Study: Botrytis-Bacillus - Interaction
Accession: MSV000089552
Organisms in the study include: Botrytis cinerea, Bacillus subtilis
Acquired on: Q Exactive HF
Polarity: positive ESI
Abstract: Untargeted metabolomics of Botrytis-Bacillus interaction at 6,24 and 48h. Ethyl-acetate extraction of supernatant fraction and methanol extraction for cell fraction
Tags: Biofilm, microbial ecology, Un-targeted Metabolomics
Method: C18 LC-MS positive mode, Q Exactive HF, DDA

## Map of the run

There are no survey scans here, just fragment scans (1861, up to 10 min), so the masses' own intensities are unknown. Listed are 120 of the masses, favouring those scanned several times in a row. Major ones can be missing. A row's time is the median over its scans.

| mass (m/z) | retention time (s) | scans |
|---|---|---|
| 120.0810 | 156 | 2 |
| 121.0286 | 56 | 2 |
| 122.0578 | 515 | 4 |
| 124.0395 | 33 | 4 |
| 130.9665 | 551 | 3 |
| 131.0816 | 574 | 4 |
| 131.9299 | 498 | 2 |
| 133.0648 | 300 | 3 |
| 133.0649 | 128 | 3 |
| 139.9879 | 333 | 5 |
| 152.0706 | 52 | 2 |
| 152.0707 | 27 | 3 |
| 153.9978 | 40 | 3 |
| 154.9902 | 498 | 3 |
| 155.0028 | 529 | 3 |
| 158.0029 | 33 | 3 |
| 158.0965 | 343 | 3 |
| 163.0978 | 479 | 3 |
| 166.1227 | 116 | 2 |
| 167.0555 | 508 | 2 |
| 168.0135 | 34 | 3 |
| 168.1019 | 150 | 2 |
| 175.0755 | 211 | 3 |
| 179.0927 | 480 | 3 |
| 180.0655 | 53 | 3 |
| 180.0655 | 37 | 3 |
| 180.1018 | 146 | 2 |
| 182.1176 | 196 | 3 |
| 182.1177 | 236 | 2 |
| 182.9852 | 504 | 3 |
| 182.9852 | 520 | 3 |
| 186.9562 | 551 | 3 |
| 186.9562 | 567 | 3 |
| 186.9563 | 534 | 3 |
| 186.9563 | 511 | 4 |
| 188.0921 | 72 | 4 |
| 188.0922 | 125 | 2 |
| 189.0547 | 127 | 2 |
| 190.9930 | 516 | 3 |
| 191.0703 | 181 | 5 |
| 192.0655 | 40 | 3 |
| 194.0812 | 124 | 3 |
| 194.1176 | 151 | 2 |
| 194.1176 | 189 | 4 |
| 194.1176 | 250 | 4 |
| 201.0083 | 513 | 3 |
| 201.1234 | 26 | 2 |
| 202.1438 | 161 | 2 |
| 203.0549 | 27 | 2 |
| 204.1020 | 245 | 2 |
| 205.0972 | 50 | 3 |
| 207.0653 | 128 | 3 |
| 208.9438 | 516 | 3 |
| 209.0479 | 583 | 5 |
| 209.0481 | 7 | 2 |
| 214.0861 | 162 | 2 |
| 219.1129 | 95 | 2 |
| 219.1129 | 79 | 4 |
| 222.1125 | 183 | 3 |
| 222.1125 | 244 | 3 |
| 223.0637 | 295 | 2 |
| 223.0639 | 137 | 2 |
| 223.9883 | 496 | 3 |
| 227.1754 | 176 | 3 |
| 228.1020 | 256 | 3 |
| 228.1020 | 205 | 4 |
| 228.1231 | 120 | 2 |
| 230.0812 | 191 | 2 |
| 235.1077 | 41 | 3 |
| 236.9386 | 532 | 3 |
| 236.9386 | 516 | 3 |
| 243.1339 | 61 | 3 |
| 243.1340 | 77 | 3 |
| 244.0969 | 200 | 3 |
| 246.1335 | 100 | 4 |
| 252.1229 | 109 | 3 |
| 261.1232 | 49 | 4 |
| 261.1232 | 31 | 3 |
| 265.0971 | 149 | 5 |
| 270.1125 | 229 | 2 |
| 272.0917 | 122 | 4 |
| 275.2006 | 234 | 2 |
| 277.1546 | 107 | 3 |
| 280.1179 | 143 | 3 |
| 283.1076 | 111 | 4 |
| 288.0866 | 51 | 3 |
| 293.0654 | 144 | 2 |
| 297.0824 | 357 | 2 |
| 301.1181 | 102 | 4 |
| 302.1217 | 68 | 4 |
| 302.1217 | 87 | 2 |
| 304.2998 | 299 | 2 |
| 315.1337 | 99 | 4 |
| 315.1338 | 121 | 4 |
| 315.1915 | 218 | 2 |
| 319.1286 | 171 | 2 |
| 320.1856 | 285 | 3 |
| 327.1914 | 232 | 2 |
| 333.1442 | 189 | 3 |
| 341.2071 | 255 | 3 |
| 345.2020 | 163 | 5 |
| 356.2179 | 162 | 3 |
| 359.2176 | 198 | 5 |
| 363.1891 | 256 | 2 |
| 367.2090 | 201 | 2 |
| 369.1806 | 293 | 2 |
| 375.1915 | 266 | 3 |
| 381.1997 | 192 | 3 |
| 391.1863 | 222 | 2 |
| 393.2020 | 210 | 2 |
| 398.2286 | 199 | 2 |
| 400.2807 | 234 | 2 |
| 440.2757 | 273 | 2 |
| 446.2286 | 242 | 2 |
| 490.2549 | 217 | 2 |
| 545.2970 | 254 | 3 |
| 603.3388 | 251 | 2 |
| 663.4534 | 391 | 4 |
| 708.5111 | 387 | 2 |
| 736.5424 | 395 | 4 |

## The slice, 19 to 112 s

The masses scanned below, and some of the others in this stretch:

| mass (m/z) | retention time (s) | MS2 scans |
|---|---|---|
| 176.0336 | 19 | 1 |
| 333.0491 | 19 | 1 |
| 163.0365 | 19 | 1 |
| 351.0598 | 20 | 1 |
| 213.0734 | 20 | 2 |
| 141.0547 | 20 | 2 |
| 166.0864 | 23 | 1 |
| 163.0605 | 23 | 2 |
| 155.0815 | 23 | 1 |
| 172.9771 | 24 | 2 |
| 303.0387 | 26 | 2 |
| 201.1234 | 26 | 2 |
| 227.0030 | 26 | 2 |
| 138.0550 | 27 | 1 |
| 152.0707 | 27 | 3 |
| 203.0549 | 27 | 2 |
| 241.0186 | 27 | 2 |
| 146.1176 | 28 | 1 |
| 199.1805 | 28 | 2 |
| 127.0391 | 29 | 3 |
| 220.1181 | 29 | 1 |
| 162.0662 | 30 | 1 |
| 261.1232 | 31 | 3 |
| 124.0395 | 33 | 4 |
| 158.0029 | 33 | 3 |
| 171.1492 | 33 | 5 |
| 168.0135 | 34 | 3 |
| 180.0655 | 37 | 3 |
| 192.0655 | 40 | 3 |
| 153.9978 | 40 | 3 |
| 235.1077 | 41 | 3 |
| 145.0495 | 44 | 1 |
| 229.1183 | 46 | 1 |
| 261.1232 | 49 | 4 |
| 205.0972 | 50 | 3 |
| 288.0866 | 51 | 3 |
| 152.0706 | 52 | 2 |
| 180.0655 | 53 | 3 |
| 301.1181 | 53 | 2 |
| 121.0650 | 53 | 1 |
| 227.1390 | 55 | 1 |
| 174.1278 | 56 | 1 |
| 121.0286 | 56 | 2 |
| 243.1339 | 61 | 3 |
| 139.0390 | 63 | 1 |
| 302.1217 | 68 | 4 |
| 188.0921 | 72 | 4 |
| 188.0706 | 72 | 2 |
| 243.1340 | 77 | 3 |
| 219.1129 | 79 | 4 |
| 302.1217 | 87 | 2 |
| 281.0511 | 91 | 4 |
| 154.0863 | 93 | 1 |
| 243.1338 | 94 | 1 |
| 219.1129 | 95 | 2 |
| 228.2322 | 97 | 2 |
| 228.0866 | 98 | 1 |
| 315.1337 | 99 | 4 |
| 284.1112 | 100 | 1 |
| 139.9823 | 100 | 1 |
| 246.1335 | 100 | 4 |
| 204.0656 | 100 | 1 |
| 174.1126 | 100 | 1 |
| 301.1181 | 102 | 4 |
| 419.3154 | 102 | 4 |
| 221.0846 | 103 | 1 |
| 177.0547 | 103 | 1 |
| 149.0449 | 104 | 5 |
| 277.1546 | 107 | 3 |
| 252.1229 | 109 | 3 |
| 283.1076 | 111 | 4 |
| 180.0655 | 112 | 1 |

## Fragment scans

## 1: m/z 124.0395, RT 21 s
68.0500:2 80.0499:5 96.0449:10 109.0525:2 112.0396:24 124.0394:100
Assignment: C6H6NO2+; most likely C6H5NO2 as [M+H]+. No structure assigned.
Fragment ions:
  m/z 68.0500 C4H6N+ (C2O2 lost)
  m/z 80.0499 C5H6N+ (CO2 lost)
  m/z 96.0449 C5H6NO+ (CO lost)
  m/z 124.0394 C6H6NO2+ (precursor)

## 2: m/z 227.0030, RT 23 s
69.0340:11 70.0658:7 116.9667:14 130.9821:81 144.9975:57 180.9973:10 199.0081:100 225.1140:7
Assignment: Losses from the precursor: CO to 199.0081, CH2O2 to 180.9973. Small ions: 69.0340 C4H5O+.

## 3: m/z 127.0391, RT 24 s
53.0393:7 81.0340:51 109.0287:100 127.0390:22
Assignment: The ion is C6H7O3+.
Fragment ions:
  m/z 53.0393 C4H5+ (C2H2O3 lost)
  m/z 81.0340 C5H5O+ (CH2O2 lost)
  m/z 109.0287 C6H5O2+ (H2O lost)
  m/z 127.0390 C6H7O3+ (precursor)

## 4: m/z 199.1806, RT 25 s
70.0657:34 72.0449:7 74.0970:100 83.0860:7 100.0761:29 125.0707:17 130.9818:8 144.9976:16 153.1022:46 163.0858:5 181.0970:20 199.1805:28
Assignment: C11H23N2O+; most likely C11H22N2O as [M+H]+. No structure assigned. Class: Organic carbonic acids and derivatives.
Structure candidates for C11H22N2O [M+H]+, most likely first:
  3-cyclohexyl-1,1-diethylurea, CCN(CC)C(=O)NC1CCCCC1 (0.46)
  something else (0.54)
Fragment ions:
  m/z 70.0657 C4H8N+
  m/z 72.0449 C3H6NO+
  m/z 74.0970 C4H12N+
  m/z 83.0860 C6H11+
  m/z 100.0761 C5H10NO+ (C6H13N lost)
  m/z 199.1805 C11H23N2O+ (precursor)

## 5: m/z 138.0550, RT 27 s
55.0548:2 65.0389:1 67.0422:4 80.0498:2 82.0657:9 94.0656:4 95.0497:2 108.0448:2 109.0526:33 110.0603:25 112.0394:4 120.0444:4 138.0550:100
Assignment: The ion is C7H8NO2+.
Fragment ions:
  m/z 55.0548 C4H7+ (C3HNO2 lost)
  m/z 65.0389 C5H5+ (C2H3NO2 lost)
  m/z 80.0498 C5H6N+ (C2H2O2 lost)
  m/z 82.0657 C5H8N+ (C2O2 lost)
  m/z 94.0656 C6H8N+ (CO2 lost)
  m/z 95.0497 C6H7O+ (HNCO lost)
  m/z 108.0448 C6H6NO+ (CH2O lost)
  m/z 109.0526 C6H7NO+•
  m/z 110.0603 C6H8NO+ (CO lost)
  m/z 112.0394 C5H6NO2+ (C2H2 lost)
  m/z 120.0444 C7H6NO+ (H2O lost)
  m/z 138.0550 C7H8NO2+ (precursor)

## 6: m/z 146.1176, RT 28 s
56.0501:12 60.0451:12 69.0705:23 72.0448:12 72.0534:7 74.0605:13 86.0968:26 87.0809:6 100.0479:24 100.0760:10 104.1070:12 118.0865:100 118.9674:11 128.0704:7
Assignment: The ion is C7H16NO2+.
Fragment ions:
  m/z 56.0501 C3H6N+ (C4H10O2 lost)
  m/z 60.0451 C2H6NO+ (C5H10O lost)
  m/z 69.0705 C5H9+ (C2H7NO2 lost)
  m/z 72.0448 C3H6NO+ (C4H10O lost)
  m/z 74.0605 C3H8NO+ (C4H8O lost)
  m/z 86.0968 C5H12N+ (C2H4O2 lost)
  m/z 87.0809 C5H11O+ (C2H5NO lost)
  m/z 100.0760 C5H10NO+ (C2H6O lost)
  m/z 104.1070 C5H14NO+ (C2H2O lost)
  m/z 118.0865 C5H12NO2+ (C2H4 lost)

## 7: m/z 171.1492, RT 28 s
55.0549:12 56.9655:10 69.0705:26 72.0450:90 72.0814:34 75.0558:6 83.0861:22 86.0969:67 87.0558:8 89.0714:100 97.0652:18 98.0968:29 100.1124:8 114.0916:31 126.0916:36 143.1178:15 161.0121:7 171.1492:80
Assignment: C9H19N2O+; most likely C9H18N2O as [M+H]+. No structure assigned.
Structure candidates for C9H18N2O [M+H]+, most likely first:
  3-Cyclohexyl-1,1-dimethylurea, CN(C)C(=O)NC1CCCCC1 (0.36)
  something else (0.64)
Fragment ions:
  m/z 55.0549 C4H7+
  m/z 69.0705 C5H9+
  m/z 72.0450 C3H6NO+ (C6H13N lost)
  m/z 72.0814 C4H10N+ (C5H9NO lost)
  m/z 75.0558 C2H7N2O+ (C7H12 lost)
  m/z 83.0861 C6H11+ (C3H8N2O lost)
  m/z 86.0969 C5H12N+ (C4H7NO lost)
  m/z 87.0558 C3H7N2O+ (C6H12 lost)
  m/z 89.0714 C3H9N2O+ (C6H10 lost)
  m/z 97.0652 C6H9O+ (C3H10N2 lost)
  m/z 98.0968 C6H12N+ (C3H7NO lost)
  m/z 100.1124 C6H14N+ (C3H5NO lost)
  m/z 114.0916 C6H12NO+ (C3H7N lost)
  m/z 126.0916 C7H12NO+ (C2H7N lost)
  m/z 143.1178 C7H15N2O+ (C2H4 lost)
  m/z 171.1492 C9H19N2O+ (precursor)

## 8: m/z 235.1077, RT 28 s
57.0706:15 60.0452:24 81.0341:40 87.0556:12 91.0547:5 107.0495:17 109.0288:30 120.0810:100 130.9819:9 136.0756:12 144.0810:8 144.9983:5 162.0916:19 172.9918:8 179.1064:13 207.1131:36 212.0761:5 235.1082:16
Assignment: C12H15N2O3+; most likely C12H14N2O3 as [M+H]+. No structure assigned. Class: Carboxylic acids and derivatives.
Structure candidates, most likely first:
  CYCLO(-PHE-SER), O=C1NC(Cc2ccccc2)C(=O)NC1CO as [M+H]+ (0.43)
  Ser-phe, NC(CO)C(=O)NC(Cc1ccccc1)C(=O)O as [M+H-H2O]+ (0.06)
  something else (0.51)
Fragment ions:
  m/z 57.0706 C4H9+
  m/z 60.0452 C2H6NO+
  m/z 81.0341 C5H5O+
  m/z 87.0556 C3H7N2O+
  m/z 91.0547 C7H7+
  m/z 107.0495 C7H7O+
  m/z 109.0288 C6H5O2+
  m/z 120.0810 C8H10N+
  m/z 136.0756 C8H10NO+ (C4H5NO2 lost)
  m/z 144.0810 C10H10N+ (C2H5NO3 lost)
  m/z 162.0916 C10H12NO+ (C2H3NO2 lost)
  m/z 179.1064 C11H15O2+ (CN2O lost)
  m/z 207.1131 C11H15N2O2+ (CO lost)
  m/z 235.1082 C12H15N2O3+ (precursor)

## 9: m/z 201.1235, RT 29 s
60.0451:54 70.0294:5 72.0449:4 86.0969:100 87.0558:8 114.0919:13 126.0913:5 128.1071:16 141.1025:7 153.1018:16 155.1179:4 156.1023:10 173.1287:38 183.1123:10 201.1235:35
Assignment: C9H17N2O3+; most likely C9H16N2O3 as [M+H]+. No structure assigned. Class: Carboxylic acids and derivatives.
Fragment ions:
  m/z 60.0451 C2H6NO+
  m/z 70.0294 C3H4NO+
  m/z 72.0449 C3H6NO+
  m/z 86.0969 C5H12N+
  m/z 87.0558 C3H7N2O+
  m/z 114.0919 C6H12NO+ (C3H5NO2 lost)
  m/z 126.0913 C7H12NO+ (C2H5NO2 lost)
  m/z 128.1071 C7H14NO+ (C2H3NO2 lost)
  m/z 141.1025 C7H13N2O+ (C2H4O2 lost)
  m/z 153.1018 C8H13N2O+ (CH4O2 lost)
  m/z 155.1179 C8H15N2O+ (CH2O2 lost)
  m/z 156.1023 C8H14NO2+ (CH3NO lost)
  m/z 173.1287 C8H17N2O2+ (CO lost)
  m/z 183.1123 C9H15N2O2+ (H2O lost)
  m/z 201.1235 C9H17N2O3+ (precursor)

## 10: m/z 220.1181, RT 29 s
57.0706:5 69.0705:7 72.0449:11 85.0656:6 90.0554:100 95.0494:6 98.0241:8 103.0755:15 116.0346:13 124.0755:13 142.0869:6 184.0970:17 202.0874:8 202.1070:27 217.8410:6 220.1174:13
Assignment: [M+H]+, C9H17NO5, CC(C)(CO)C(O)C(=O)NCCC(=O)O, pantothenic acid [level 2]. Belongs to Organic oxygen compounds > Organooxygen compounds.
Fragment ions:
  m/z 57.0706 C4H9+
  m/z 69.0705 C5H9+
  m/z 72.0449 C3H6NO+
  m/z 85.0656 C5H9O+
  m/z 90.0554 C3H8NO2+
  m/z 95.0494 C6H7O+
  m/z 98.0241 C4H4NO2+
  m/z 103.0755 C5H11O2+ from *C(O)C(C)(C)CO
  m/z 116.0346 C4H6NO3+ from *C(=O)NCCC(=O)O
  m/z 124.0755 C7H10NO+
  m/z 142.0869 C7H12NO2+ (C2H6O3 lost)
  m/z 184.0970 C9H14NO3+ (2 H2O lost)
  m/z 202.1070 C9H16NO4+ (H2O lost)
  m/z 220.1174 C9H18NO5+ (precursor)

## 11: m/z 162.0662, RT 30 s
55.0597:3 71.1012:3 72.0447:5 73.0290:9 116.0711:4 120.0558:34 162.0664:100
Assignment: C8H8N3O+; most likely C8H7N3O as [M+H]+. No structure assigned.
Structure candidates for C8H7N3O [M+H]+, most likely first:
  4-Acetylimidazo[4,5-c]pyridine, CC(=O)c1nccc2nc[nH]c12 (0.13)
  something else (0.87)
Fragment ions:
  m/z 120.0558 C6H6N3+ (C2H2O lost)
  m/z 162.0664 C8H8N3O+ (precursor)

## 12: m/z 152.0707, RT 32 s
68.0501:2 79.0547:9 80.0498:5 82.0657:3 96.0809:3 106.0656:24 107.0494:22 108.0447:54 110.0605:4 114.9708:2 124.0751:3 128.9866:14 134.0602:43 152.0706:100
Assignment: The ion is C8H10NO2+. May be an in-source fragment.
Fragment ions:
  m/z 68.0501 C4H6N+ (C4H4O2 lost)
  m/z 79.0547 C6H7+ (C2H3NO2 lost)
  m/z 80.0498 C5H6N+ (C3H4O2 lost)
  m/z 82.0657 C5H8N+ (C3H2O2 lost)
  m/z 96.0809 C6H10N+ (C2O2 lost)
  m/z 106.0656 C7H8N+ (CH2O2 lost)
  m/z 107.0494 C7H7O+ (CH3NO lost)
  m/z 108.0447 C6H6NO+ (C2H4O lost)
  m/z 110.0605 C6H8NO+ (C2H2O lost)
  m/z 124.0751 C7H10NO+ (CO lost)
  m/z 134.0602 C8H8NO+ (H2O lost)
  m/z 152.0706 C8H10NO2+ (precursor)

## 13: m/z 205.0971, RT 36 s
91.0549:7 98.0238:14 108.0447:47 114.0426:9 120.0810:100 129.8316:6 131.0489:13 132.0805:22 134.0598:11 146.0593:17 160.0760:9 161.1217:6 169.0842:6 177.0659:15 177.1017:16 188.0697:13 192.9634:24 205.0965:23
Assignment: C11H13N2O2+; most likely C11H12N2O2 as [M+H]+. No structure assigned. Class: Carboxylic acids and derivatives.
Structure candidates for C11H12N2O2 [M+H]+, most likely first:
  O=C1CNC(=O)C(Cc2ccccc2)N1 (0.42)
  something else (0.58)
Fragment ions:
  m/z 91.0549 C7H7+
  m/z 98.0238 C4H4NO2+
  m/z 108.0447 C6H6NO+ (C5H7NO lost)
  m/z 120.0810 C8H10N+ (C3H3NO2 lost)
  m/z 131.0489 C9H7O+ (C2H6N2O lost)
  m/z 132.0805 C9H10N+ (C2H3NO2 lost)
  m/z 134.0598 C8H8NO+ (C3H5NO lost)
  m/z 160.0760 C10H10NO+ (CH3NO lost)
  m/z 177.0659 C9H9N2O2+ (C2H4 lost)
  m/z 177.1017 C10H13N2O+ (CO lost)
  m/z 205.0965 C11H13N2O2+ (precursor)

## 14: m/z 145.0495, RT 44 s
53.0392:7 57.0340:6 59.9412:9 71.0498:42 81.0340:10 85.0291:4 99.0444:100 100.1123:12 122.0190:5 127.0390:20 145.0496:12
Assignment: The ion is C6H9O4+. May be an in-source fragment.
Fragment ions:
  m/z 53.0392 C4H5+ (C2H4O4 lost)
  m/z 57.0340 C3H5O+ (C3H4O3 lost)
  m/z 71.0498 C4H7O+ (C2H2O3 lost)
  m/z 81.0340 C5H5O+ (CH2O2 + H2O lost)
  m/z 85.0291 C4H5O2+ (C2H4O2 lost)
  m/z 99.0444 C5H7O2+ (CH2O2 lost)
  m/z 127.0390 C6H7O3+ (H2O lost)
  m/z 145.0496 C6H9O4+ (precursor)

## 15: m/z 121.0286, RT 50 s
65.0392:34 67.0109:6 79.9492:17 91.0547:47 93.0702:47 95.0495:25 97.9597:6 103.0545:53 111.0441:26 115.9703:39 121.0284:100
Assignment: The ion is C7H5O2+.

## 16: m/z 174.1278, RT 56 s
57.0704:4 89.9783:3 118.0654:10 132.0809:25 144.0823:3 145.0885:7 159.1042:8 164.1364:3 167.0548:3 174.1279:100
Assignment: Likely 2,2,4-Trimethyl-1,2-dihydroquinoline, CC1=CC(C)(C)Nc2ccccc21 or a close isomer (C12H15N, [M+H]+).
Structure candidates for C12H15N [M+H]+, most likely first:
  2,2,4-Trimethyl-1,2-dihydroquinoline, CC1=CC(C)(C)Nc2ccccc21 (0.49)
  something else (0.51)
Fragment ions:
  m/z 57.0704 C4H9+
  m/z 118.0654 C8H8N+ (C4H8 lost)
  m/z 132.0809 C9H10N+ (C3H6 lost)
  m/z 145.0885 C10H11N+•
  m/z 159.1042 C11H13N+•
  m/z 174.1279 C12H16N+ (precursor)

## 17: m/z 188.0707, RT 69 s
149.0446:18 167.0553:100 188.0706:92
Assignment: Reads as siloxane background ion.

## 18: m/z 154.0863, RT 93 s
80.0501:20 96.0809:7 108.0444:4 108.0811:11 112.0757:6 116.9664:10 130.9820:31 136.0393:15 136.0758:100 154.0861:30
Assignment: C8H12NO2+; most likely C8H11NO2 as [M+H]+. No structure assigned.
Fragment ions:
  m/z 80.0501 C5H6N+ (C3H6O2 lost)
  m/z 96.0809 C6H10N+ (C2H2O2 lost)
  m/z 108.0444 C6H6NO+ (C2H6O lost)
  m/z 108.0811 C7H10N+ (CH2O2 lost)
  m/z 112.0757 C6H10NO+ (C2H2O lost)
  m/z 136.0758 C8H10NO+ (H2O lost)
  m/z 154.0861 C8H12NO2+ (precursor)

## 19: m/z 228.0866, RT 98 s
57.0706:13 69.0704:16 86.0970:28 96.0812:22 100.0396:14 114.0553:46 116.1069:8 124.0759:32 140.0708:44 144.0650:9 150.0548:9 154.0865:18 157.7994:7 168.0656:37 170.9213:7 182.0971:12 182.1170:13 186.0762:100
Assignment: C10H14NO5+; most likely C10H13NO5 as [M+H]+. No structure assigned. Class: Carboxylic acids and derivatives.
Fragment ions:
  m/z 57.0706 C4H9+
  m/z 69.0704 C5H9+
  m/z 96.0812 C6H10N+
  m/z 100.0396 C4H6NO2+
  m/z 114.0553 C5H8NO2+
  m/z 124.0759 C7H10NO+
  m/z 140.0708 C7H10NO2+ (C3H4O3 lost)
  m/z 144.0650 C6H10NO3+ (C4H4O2 lost)
  m/z 150.0548 C8H8NO2+ (C2H6O3 lost)
  m/z 154.0865 C8H12NO2+ (C2H2O3 lost)
  m/z 168.0656 C8H10NO3+ (C2H4O2 lost)
  m/z 186.0762 C8H12NO4+ (C2H2O lost)

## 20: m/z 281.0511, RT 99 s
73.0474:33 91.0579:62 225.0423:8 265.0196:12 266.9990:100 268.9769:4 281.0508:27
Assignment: Reads as siloxane background ion.

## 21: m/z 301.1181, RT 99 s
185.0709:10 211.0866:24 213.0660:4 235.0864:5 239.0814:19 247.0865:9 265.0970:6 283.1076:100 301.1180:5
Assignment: Tentatively 3,4,5-trihydroxy-1-(9H-pyrido[3,4-b]indol-1-yl)pentan-1-one, O=C(CC(O)C(O)CO)c1nccc2c1[nH]c1ccccc12 (C16H16N2O4, [M+H]+). Class: Harmala alkaloids.
Structure candidates for C16H16N2O4 [M+H]+, most likely first:
  3,4,5-trihydroxy-1-(9H-pyrido[3,4-b]indol-1-yl)pentan-1-one, O=C(CC(O)C(O)CO)c1nccc2c1[nH]c1ccccc12 (0.64)
  3,4,5-trihydroxy-2-(9H-pyrido[3,4-b]indol-1-yl)pentanal, O=CC(c1nccc2c1[nH]c1ccccc12)C(O)C(O)CO (0.03)
  something else (0.33)
Fragment ions:
  m/z 185.0709 C11H9N2O+
  m/z 211.0866 C13H11N2O+ (C3H6O3 lost)
  m/z 213.0660 C12H9N2O2+ (C4H8O2 lost)
  m/z 235.0864 C15H11N2O+
  m/z 239.0814 C14H11N2O2+ (C2H6O2 lost)
  m/z 247.0865 C16H11N2O+ (3 H2O lost)
  m/z 265.0970 C16H13N2O2+ (2 H2O lost)
  m/z 283.1076 C16H15N2O3+ (H2O lost)
  m/z 301.1180 C16H17N2O4+ (precursor)

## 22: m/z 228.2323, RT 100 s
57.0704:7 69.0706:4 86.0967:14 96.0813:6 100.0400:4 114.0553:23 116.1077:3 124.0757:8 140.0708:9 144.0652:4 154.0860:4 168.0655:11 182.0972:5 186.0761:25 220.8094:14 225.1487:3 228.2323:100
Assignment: The ion is C14H30NO+. This scan alone may not settle the call.

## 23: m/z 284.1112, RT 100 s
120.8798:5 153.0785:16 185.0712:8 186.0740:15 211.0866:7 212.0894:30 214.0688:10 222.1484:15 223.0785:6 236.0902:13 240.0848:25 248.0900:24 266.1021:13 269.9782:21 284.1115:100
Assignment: The ion is C16H15N2O3+. The selected precursor is its M+1 isotope peak.

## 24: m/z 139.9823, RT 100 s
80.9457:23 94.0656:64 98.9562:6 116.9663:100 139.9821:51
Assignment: Reads as inorganic or metal-containing ion.

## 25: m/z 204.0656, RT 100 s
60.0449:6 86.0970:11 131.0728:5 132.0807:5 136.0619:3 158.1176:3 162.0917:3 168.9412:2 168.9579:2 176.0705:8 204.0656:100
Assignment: Tentative composition C11H10NO3+.

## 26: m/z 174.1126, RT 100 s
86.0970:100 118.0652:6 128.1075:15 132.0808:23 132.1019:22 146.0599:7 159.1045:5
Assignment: Tentatively N-acetyl-l-leucine, CC(=O)NC(CC(C)C)C(=O)O or a related isomer (C8H15NO3, [M+H]+). Class: Carboxylic acids and derivatives.
Fragment ions:
  m/z 86.0970 C5H12N+ (C3H4O3 lost)
  m/z 128.1075 C7H14NO+ (CH2O2 lost)
  m/z 132.1019 C6H14NO2+ (C2H2O lost)

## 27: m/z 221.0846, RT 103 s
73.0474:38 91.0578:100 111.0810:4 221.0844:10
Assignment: Reads as metal adduct ion. This scan alone may not settle the call.

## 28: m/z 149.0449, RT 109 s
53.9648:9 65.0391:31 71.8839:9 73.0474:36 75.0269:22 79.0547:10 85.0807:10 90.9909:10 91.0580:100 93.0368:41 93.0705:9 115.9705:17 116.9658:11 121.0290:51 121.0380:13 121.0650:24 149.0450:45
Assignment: Small ions: 79.0547 C6H7+.

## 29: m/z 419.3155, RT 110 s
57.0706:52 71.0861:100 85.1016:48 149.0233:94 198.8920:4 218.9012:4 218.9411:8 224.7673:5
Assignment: C26H43O4+; most likely C26H42O4 as [M+H]+. No structure assigned. Class: Benzene and substituted derivatives.
Fragment ions:
  m/z 57.0706 C4H9+
  m/z 71.0861 C5H11+
  m/z 85.1016 C6H13+
  m/z 149.0233 C8H5O3+

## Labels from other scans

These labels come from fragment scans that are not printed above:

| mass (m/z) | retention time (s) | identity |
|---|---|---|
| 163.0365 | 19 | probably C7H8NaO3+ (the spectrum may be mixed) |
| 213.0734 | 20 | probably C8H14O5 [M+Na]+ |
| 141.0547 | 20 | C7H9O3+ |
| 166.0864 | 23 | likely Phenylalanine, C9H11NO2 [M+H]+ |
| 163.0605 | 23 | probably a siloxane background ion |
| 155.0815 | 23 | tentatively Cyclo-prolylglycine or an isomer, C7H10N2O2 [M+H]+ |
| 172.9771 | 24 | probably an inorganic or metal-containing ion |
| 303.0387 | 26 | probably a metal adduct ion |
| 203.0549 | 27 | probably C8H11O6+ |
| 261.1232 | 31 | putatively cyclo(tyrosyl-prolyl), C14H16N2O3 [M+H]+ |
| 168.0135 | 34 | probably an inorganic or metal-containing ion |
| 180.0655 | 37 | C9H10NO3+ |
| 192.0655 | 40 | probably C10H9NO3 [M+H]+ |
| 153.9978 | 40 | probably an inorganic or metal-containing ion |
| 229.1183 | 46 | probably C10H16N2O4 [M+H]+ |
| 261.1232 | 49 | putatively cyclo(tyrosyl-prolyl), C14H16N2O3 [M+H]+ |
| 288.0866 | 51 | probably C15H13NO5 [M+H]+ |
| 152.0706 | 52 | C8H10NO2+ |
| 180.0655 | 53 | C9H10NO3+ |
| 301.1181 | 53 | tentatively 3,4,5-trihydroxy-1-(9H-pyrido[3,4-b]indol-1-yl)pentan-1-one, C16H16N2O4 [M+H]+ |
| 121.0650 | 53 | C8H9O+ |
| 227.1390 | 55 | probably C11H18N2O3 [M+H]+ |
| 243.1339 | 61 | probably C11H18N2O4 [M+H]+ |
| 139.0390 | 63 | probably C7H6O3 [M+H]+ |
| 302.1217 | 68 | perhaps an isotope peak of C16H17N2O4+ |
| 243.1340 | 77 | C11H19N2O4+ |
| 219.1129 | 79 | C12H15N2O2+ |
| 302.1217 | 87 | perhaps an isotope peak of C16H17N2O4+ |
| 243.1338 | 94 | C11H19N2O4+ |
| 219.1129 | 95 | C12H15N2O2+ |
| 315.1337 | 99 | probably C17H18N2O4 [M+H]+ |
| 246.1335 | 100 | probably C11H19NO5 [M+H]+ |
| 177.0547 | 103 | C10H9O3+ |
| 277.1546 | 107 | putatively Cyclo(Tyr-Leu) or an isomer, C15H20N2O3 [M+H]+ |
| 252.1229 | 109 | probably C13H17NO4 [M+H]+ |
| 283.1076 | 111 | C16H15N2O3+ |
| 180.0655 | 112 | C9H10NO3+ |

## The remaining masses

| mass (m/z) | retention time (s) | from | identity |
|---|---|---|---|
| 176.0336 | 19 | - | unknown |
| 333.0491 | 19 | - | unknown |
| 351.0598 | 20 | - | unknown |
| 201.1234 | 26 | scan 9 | probably C9H16N2O3 [M+H]+ |
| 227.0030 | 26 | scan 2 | unknown |
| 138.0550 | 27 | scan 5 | C7H8NO2+ |
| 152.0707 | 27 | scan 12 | C8H10NO2+ |
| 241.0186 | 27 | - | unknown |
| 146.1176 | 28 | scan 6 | C7H16NO2+ |
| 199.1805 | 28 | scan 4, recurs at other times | probably C11H22N2O [M+H]+ (perhaps background, or a peak's tail) |
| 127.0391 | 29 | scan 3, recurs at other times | C6H7O3+ (perhaps background, or a peak's tail) |
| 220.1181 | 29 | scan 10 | putatively pantothenic acid, C9H17NO5 [M+H]+ |
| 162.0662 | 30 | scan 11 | probably C8H7N3O [M+H]+ |
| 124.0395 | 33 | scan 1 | probably C6H5NO2 [M+H]+ |
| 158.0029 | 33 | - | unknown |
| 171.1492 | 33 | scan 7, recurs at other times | probably C9H18N2O [M+H]+ (perhaps background, or a peak's tail) |
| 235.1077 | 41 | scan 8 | probably C12H14N2O3 [M+H]+ |
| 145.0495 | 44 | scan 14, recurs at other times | C6H9O4+ (perhaps background, or a peak's tail) |
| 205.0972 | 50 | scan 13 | probably C11H12N2O2 [M+H]+ |
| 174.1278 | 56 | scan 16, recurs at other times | likely 2,2,4-Trimethyl-1,2-dihydroquinoline or an isomer, C12H15N [M+H]+, usually a lab contaminant (perhaps background, or a peak's tail) |
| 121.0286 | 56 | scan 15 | probably C7H5O2+ |
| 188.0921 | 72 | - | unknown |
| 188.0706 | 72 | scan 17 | probably a siloxane background ion |
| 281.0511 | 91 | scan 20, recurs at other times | probably a siloxane background ion (perhaps background, or a peak's tail) |
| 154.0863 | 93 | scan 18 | probably C8H11NO2 [M+H]+ |
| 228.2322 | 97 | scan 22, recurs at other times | probably C14H30NO+ (perhaps background, or a peak's tail) |
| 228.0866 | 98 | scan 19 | probably C10H13NO5 [M+H]+ |
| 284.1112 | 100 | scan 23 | perhaps an isotope peak of C16H15N2O3+ |
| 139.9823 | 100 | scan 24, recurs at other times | probably an inorganic or metal-containing ion (perhaps background, or a peak's tail) |
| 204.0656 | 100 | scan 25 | tentatively C11H10NO3+ |
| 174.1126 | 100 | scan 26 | tentatively N-acetyl-l-leucine or an isomer, C8H15NO3 [M+H]+ |
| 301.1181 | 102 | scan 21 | tentatively 3,4,5-trihydroxy-1-(9H-pyrido[3,4-b]indol-1-yl)pentan-1-one, C16H16N2O4 [M+H]+ |
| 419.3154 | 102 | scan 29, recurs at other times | probably C26H42O4 [M+H]+ (perhaps background, or a peak's tail) |
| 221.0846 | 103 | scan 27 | probably a metal adduct ion |
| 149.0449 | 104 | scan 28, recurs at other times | unknown (perhaps background, or a peak's tail) |